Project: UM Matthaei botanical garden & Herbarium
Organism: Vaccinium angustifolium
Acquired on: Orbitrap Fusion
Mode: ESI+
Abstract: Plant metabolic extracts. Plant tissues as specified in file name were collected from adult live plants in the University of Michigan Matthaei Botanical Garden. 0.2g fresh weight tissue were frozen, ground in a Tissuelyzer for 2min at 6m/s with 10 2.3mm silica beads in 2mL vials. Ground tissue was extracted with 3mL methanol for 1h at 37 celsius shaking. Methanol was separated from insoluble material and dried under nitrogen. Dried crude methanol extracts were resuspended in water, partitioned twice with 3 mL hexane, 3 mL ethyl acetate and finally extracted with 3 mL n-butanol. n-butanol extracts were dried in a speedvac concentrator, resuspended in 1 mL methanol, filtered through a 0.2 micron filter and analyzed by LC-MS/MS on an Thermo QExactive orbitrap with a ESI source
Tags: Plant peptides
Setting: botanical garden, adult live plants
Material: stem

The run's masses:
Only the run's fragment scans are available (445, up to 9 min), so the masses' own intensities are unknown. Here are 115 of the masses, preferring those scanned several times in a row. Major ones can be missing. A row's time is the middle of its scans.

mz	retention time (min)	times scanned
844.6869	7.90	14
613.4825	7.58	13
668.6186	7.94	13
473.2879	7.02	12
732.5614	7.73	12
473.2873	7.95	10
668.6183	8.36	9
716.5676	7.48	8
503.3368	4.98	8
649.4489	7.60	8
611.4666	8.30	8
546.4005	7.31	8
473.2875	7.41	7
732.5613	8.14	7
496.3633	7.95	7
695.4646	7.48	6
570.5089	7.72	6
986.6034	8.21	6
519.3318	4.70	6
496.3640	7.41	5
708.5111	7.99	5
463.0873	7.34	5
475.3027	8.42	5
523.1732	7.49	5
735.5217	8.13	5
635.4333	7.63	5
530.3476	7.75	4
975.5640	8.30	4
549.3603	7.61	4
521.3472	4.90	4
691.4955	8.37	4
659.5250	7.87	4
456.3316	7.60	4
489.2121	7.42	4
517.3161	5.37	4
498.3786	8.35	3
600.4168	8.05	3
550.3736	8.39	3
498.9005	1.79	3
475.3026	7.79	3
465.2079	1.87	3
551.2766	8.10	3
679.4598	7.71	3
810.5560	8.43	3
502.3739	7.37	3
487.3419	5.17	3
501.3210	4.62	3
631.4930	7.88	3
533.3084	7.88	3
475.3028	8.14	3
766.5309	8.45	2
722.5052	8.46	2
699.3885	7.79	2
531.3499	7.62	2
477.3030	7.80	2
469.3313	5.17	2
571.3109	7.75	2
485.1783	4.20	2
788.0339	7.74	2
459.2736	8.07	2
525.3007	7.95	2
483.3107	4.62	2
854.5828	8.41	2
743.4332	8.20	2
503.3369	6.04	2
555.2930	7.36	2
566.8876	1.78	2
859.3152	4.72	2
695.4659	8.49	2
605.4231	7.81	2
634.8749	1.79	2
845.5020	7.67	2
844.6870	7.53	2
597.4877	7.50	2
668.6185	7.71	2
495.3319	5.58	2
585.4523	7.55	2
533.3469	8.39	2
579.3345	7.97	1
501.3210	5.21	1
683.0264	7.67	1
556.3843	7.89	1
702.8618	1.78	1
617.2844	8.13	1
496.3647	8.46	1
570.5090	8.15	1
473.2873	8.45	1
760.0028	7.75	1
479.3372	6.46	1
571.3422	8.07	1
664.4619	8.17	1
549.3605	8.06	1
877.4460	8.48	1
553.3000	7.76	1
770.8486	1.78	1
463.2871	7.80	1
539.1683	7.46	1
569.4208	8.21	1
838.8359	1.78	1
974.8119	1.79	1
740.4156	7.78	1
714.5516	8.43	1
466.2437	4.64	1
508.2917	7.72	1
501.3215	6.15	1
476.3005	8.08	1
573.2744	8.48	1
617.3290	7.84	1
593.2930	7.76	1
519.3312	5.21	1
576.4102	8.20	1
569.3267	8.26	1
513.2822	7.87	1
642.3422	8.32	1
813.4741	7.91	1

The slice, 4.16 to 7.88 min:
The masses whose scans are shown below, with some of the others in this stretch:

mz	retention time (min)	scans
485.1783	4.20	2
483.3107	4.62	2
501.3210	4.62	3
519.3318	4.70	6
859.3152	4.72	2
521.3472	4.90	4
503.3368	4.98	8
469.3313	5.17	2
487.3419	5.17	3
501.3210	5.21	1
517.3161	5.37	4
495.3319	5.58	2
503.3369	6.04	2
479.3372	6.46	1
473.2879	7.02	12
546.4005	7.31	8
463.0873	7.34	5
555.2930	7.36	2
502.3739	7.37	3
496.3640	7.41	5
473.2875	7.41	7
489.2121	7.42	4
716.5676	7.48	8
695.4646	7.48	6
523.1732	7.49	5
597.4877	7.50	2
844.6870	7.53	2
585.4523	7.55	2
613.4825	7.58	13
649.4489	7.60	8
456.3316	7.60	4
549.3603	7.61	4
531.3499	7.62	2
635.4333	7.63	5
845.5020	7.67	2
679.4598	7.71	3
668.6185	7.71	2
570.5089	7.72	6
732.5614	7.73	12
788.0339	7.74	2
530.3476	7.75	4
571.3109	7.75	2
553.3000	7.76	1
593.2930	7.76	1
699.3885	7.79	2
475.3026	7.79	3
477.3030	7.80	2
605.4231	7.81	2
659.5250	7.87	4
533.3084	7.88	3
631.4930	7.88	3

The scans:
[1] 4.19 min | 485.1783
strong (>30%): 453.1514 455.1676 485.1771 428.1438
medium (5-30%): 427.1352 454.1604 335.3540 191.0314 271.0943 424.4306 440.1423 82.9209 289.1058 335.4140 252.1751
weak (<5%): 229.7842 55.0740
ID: Likely formula C24H30O9 ([M+Na]+, ion C24H30NaO9+). Estimated probability 0.87.
Peaks: 485.1771: C24H30NaO9+ (precursor); 455.1676: C23H28NaO8+; 454.1604: C23H27NaO8+•; 453.1514: C23H26NaO8+; 428.1438: C21H25NaO8+•; 427.1352: C21H24NaO8+; 271.0943: C14H16NaO4+; 191.0314: C8H8NaO4+

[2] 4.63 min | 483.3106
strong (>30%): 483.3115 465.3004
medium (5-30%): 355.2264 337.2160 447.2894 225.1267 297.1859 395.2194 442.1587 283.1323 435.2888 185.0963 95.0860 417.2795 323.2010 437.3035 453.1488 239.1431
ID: The ion is C30H43O5+. Estimated probability 1.00.
Peaks: 483.3115: C30H43O5+ (precursor); 465.3004: C30H41O4+; 447.2894: C30H39O3+; 437.3035: C29H41O3+; 435.2888: C29H39O3+; 417.2795: C29H37O2+; 355.2264: C23H31O3+; 337.2160: C23H29O2+; 323.2010: C22H27O2+; 297.1859: C20H25O2+; 283.1323: C18H19O3+; 239.1431: C17H19O+; 225.1267: C16H17O+; 185.0963: C13H13O+; 95.0860: C7H11+

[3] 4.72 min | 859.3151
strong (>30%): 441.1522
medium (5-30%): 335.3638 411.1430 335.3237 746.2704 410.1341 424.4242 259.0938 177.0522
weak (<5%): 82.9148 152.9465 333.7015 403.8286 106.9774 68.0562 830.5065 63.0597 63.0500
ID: Ion formula probably C44H52NaO16+. Estimated probability 0.51.
Peaks: 441.1522: C22H26NaO8+; 259.0938: C13H16NaO4+; 177.0522: C8H10NaO3+

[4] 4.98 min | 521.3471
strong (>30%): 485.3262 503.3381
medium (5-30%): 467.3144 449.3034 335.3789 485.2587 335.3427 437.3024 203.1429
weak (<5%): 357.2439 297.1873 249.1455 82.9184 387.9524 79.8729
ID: The ion is C30H49O7+. Estimated probability 1.00. Likely class: Prenol lipids.
Peaks: 503.3381: C30H47O6+; 485.3262: C30H45O5+; 467.3144: C30H43O4+; 449.3034: C30H41O3+; 203.1429: C14H19O+

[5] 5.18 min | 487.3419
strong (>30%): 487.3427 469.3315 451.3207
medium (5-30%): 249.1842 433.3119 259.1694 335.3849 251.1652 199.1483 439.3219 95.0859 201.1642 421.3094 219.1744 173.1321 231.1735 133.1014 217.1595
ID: The ion is C30H47O5+. Estimated probability 0.99.
Peaks: 487.3427: C30H47O5+ (precursor); 469.3315: C30H45O4+; 451.3207: C30H43O3+; 439.3219: C29H43O3+; 433.3119: C30H41O2+; 421.3094: C29H41O2+; 259.1694: C17H23O2+; 251.1652: C15H23O3+; 249.1842: C16H25O2+; 231.1735: C16H23O+; 219.1744: C15H23O+; 217.1595: C15H21O+; 201.1642: C15H21+; 199.1483: C15H19+; 173.1321: C13H17+; 133.1014: C10H13+; 95.0859: C7H11+

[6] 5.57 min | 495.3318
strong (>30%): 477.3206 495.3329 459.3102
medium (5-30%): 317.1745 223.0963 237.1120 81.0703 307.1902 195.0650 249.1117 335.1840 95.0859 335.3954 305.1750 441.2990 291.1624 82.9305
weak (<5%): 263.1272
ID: Ion formula probably C28H47O7+. Estimated probability 0.68.
Peaks: 495.3329: C28H47O7+ (precursor); 477.3206: C28H45O6+; 459.3102: C28H43O5+; 441.2990: C28H41O4+; 335.1840: C19H27O5+; 307.1902: C18H27O4+; 305.1750: C18H25O4+; 263.1272: C15H19O4+; 249.1117: C14H17O4+; 237.1120: C13H17O4+; 223.0963: C12H15O4+; 195.0650: C10H11O4+; 95.0859: C7H11+; 81.0703: C6H9+

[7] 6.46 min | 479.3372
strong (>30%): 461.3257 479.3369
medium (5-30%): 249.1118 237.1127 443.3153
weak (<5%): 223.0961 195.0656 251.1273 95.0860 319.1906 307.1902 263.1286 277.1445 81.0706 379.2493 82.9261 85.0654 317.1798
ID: Likely formula C28H46O6 ([M+H]+, ion C28H47O6+). Estimated probability 0.88.
Peaks: 479.3369: C28H47O6+ (precursor); 461.3257: C28H45O5+; 443.3153: C28H43O4+; 249.1118: C14H17O4+; 237.1127: C13H17O4+; 223.0961: C12H15O4+; 195.0656: C10H11O4+

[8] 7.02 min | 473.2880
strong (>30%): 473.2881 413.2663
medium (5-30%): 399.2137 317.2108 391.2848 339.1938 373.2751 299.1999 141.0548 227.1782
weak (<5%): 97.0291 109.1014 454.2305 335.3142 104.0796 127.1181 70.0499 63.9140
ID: Likely formula C26H42O6 ([M+Na]+, ion C26H42NaO6+). Estimated probability 0.98.
Peaks: 473.2881: C26H42NaO6+ (precursor); 413.2663: C24H38NaO4+; 399.2137: C22H32NaO5+; 391.2848: C24H39O4+; 373.2751: C24H37O3+; 339.1938: C20H28NaO3+; 317.2108: C20H29O3+; 141.0548: C7H9O3+; 109.1014: C8H13+; 97.0291: C5H5O2+

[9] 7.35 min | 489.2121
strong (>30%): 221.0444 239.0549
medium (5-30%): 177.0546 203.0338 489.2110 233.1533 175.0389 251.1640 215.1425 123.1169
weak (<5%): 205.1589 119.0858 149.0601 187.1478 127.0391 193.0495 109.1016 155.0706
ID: The ion is C26H33O9+. Estimated probability 0.94.
Peaks: 489.2110: C26H33O9+ (precursor); 251.1640: C15H23O3+; 239.0549: C11H11O6+; 233.1533: C15H21O2+; 221.0444: C11H9O5+; 215.1425: C15H19O+; 205.1589: C14H21O+; 203.0338: C11H7O4+; 177.0546: C10H9O3+; 175.0389: C10H7O3+; 123.1169: C9H15+

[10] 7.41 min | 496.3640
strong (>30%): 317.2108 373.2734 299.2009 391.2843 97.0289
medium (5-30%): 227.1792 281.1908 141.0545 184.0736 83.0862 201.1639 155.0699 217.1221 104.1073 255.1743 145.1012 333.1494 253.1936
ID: Ion formula probably C28H50NO6+. Much of the strong signal is not assigned to this ion.

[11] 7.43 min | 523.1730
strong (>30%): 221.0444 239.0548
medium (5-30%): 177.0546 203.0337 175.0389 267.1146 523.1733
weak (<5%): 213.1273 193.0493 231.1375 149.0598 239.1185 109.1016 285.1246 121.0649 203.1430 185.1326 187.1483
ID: Ranked ion formulas (unconfirmed): C30H28NaO7+, score 0.11.

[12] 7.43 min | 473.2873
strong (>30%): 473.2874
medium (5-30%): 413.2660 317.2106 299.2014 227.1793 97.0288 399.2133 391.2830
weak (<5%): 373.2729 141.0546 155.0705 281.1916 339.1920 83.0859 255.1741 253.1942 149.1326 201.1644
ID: Likely formula C26H42O6 ([M+Na]+, ion C26H42NaO6+). Estimated probability 0.98. Likely class: Prenol lipids.
Peaks: 473.2874: C26H42NaO6+ (precursor); 413.2660: C24H38NaO4+; 399.2133: C22H32NaO5+; 339.1920: C20H28NaO3+; 299.2014: C20H27O2+; 255.1741: C18H23O+; 227.1793: C17H23+; 201.1644: C15H21+; 155.0705: C8H11O3+; 149.1326: C11H17+; 141.0546: C7H9O3+; 97.0288: C5H5O2+; 83.0859: C6H11+

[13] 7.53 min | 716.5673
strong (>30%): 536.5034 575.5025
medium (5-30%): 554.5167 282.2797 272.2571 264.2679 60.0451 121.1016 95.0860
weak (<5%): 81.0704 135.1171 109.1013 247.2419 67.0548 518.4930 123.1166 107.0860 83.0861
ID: The ion is C40H78NO9+. Estimated probability 0.99.
Peaks: 575.5025: C37H67O4+; 554.5167: C34H68NO4+; 536.5034: C34H66NO3+; 282.2797: C18H36NO+; 264.2679: C18H34N+; 247.2419: C18H31+; 135.1171: C10H15+; 121.1016: C9H13+; 109.1013: C8H13+; 95.0860: C7H11+; 81.0704: C6H9+; 60.0451: C2H6NO+

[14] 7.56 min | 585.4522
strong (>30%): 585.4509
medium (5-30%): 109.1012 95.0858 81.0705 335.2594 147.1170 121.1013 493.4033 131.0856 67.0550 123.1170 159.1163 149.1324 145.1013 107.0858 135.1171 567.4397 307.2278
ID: The ion is C37H61O5+. Estimated probability 0.96.
Peaks: 585.4509: C37H61O5+ (precursor); 567.4397: C37H59O4+; 493.4033: C34H53O2+; 335.2594: C21H35O3+; 307.2278: C19H31O3+; 159.1163: C12H15+; 149.1324: C11H17+; 147.1170: C11H15+; 145.1013: C11H13+; 135.1171: C10H15+; 131.0856: C10H11+; 123.1170: C9H15+; 121.1013: C9H13+; 109.1012: C8H13+; 107.0858: C8H11+; 95.0858: C7H11+; 81.0705: C6H9+; 67.0550: C5H7+

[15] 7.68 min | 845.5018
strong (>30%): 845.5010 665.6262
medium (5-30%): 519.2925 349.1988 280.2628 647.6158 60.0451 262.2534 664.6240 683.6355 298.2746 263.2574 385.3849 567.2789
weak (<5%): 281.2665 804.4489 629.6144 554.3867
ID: Fragments with one fitting formula: 60.0451 C2H6NO+.

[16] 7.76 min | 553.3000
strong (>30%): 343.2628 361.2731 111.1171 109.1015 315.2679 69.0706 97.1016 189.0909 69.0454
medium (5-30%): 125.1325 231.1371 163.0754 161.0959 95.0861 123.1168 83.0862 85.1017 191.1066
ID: Ion formula probably C29H45O10+. Estimated probability 0.54.
Peaks: 361.2731: C23H37O3+; 343.2628: C23H35O2+; 315.2679: C22H35O+; 231.1371: C15H19O2+; 191.1066: C12H15O2+; 189.0909: C12H13O2+; 163.0754: C10H11O2+; 161.0959: C11H13O+; 125.1325: C9H17+; 123.1168: C9H15+; 111.1171: C8H15+; 109.1015: C8H13+; 97.1016: C7H13+; 95.0861: C7H11+; 85.1017: C6H13+; 83.0862: C6H11+; 69.0706: C5H9+

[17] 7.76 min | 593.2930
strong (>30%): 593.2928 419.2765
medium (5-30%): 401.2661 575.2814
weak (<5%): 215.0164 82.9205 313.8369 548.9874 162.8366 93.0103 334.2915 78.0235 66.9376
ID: Losses from the precursor: H2O to 575.2814. Ranked ion formulas (unconfirmed): C33H39F2N4O4+, score 0.10.

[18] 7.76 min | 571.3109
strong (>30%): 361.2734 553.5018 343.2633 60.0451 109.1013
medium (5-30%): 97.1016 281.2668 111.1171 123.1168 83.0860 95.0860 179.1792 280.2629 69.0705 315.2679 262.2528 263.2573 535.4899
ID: Ion formula probably C29H47O11+. Estimated probability 0.53.
Peaks: 361.2734: C23H37O3+; 343.2633: C23H35O2+; 315.2679: C22H35O+; 179.1792: C13H23+; 123.1168: C9H15+; 111.1171: C8H15+; 109.1013: C8H13+; 97.1016: C7H13+; 95.0860: C7H11+; 83.0860: C6H11+; 69.0705: C5H9+

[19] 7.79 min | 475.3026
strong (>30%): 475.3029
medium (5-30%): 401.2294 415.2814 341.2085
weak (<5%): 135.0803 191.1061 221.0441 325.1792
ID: Likely formula C26H44O6 ([M+Na]+, ion C26H44NaO6+). Estimated probability 0.99.
Peaks: 475.3029: C26H44NaO6+ (precursor); 415.2814: C24H40NaO4+; 401.2294: C22H34NaO5+; 341.2085: C20H30NaO3+; 191.1061: C12H15O2+; 135.0803: C9H11O+

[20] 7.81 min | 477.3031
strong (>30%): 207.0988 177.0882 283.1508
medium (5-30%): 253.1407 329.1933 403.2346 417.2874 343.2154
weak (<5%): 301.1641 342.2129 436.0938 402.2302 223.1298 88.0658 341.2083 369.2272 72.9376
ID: No confident match or formula.

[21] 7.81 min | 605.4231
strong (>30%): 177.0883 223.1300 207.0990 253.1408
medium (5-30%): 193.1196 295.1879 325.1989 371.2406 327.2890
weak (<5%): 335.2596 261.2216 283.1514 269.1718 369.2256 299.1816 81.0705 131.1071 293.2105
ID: Ranked ion formulas (unconfirmed): C30H62NaO10+, score 0.11.

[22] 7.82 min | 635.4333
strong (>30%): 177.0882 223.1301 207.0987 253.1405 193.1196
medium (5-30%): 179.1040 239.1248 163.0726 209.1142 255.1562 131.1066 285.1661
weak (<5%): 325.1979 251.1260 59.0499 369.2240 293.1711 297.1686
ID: Ion formula probably C40H59O6+. A better scan would help confirm this. Much of the strong signal is not assigned to this ion.

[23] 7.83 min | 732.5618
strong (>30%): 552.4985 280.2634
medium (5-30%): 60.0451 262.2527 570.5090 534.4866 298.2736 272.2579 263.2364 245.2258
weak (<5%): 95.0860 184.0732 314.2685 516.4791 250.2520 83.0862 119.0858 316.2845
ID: Likely formula C40H77NO10 ([M+H]+, ion C40H78NO10+). Estimated probability 0.99.
Peaks: 570.5090: C34H68NO5+; 552.4985: C34H66NO4+; 534.4866: C34H64NO3+; 298.2736: C18H36NO2+; 280.2634: C18H34NO+; 272.2579: C16H34NO2+; 263.2364: C18H31O+; 262.2527: C18H32N+; 245.2258: C18H29+; 95.0860: C7H11+; 60.0451: C2H6NO+

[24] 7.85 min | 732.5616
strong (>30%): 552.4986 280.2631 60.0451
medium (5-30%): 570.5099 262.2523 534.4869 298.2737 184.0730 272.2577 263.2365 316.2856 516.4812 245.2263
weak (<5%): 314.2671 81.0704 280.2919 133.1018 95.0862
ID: Likely formula C40H77NO10 ([M+H]+, ion C40H78NO10+). Estimated probability 0.99.
Peaks: 570.5099: C34H68NO5+; 552.4986: C34H66NO4+; 534.4869: C34H64NO3+; 316.2856: C18H38NO3+; 298.2737: C18H36NO2+; 280.2631: C18H34NO+; 272.2577: C16H34NO2+; 263.2365: C18H31O+; 262.2523: C18H32N+; 245.2263: C18H29+; 60.0451: C2H6NO+

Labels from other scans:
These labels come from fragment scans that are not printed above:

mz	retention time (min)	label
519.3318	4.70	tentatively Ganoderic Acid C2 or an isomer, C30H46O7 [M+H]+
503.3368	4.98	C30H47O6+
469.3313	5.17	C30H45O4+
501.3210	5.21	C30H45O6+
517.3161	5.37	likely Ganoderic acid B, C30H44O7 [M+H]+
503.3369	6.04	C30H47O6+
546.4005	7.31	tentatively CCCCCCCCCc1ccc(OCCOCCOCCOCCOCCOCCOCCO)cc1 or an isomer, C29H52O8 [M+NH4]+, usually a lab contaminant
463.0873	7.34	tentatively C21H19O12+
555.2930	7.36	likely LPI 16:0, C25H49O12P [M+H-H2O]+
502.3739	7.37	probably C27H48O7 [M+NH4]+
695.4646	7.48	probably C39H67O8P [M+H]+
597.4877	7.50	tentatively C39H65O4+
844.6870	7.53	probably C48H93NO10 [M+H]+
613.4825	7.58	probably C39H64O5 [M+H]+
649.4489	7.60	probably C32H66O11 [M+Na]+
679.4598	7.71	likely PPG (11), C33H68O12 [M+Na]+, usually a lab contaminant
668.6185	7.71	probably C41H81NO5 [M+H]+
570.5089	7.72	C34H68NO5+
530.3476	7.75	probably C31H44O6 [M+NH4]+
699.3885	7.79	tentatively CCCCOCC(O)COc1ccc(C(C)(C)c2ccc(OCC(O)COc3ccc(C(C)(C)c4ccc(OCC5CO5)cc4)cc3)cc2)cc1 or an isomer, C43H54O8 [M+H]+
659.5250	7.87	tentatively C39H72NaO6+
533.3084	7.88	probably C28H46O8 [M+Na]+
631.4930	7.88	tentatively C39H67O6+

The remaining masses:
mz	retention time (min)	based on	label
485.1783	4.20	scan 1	probably C24H30O9 [M+Na]+
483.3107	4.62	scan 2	C30H43O5+
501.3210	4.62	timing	probably [M+H-H2O]+ of the molecule that gives 519.3318 (tentatively Ganoderic Acid C2 or an isomer)
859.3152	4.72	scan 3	tentatively C44H52NaO16+
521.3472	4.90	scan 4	C30H49O7+
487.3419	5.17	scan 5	C30H47O5+
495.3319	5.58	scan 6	tentatively C28H47O7+
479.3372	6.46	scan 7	probably C28H46O6 [M+H]+
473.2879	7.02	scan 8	probably C26H42O6 [M+Na]+
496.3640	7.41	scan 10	tentatively C28H50NO6+ (the spectrum may be mixed)
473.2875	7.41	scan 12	probably C26H42O6 [M+Na]+
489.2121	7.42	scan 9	C26H33O9+
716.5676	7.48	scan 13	C40H78NO9+
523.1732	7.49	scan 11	no label
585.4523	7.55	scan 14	C37H61O5+
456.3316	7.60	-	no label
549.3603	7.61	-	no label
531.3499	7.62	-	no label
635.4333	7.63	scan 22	tentatively C40H59O6+ (the spectrum may be mixed)
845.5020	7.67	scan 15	no label
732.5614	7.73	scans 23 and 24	probably C40H77NO10 [M+H]+
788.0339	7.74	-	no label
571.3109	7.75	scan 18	tentatively C29H47O11+
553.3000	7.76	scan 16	tentatively C29H45O10+
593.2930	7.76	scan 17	no label
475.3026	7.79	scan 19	probably C26H44O6 [M+Na]+
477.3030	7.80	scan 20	no label
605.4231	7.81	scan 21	no label

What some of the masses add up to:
- At 4.70 min, 2 masses probably come from one molecule, tentatively Ganoderic Acid C2 or an isomer (C30H46O7): 519.3318 [M+H]+ and 501.3210 [M+H-H2O]+.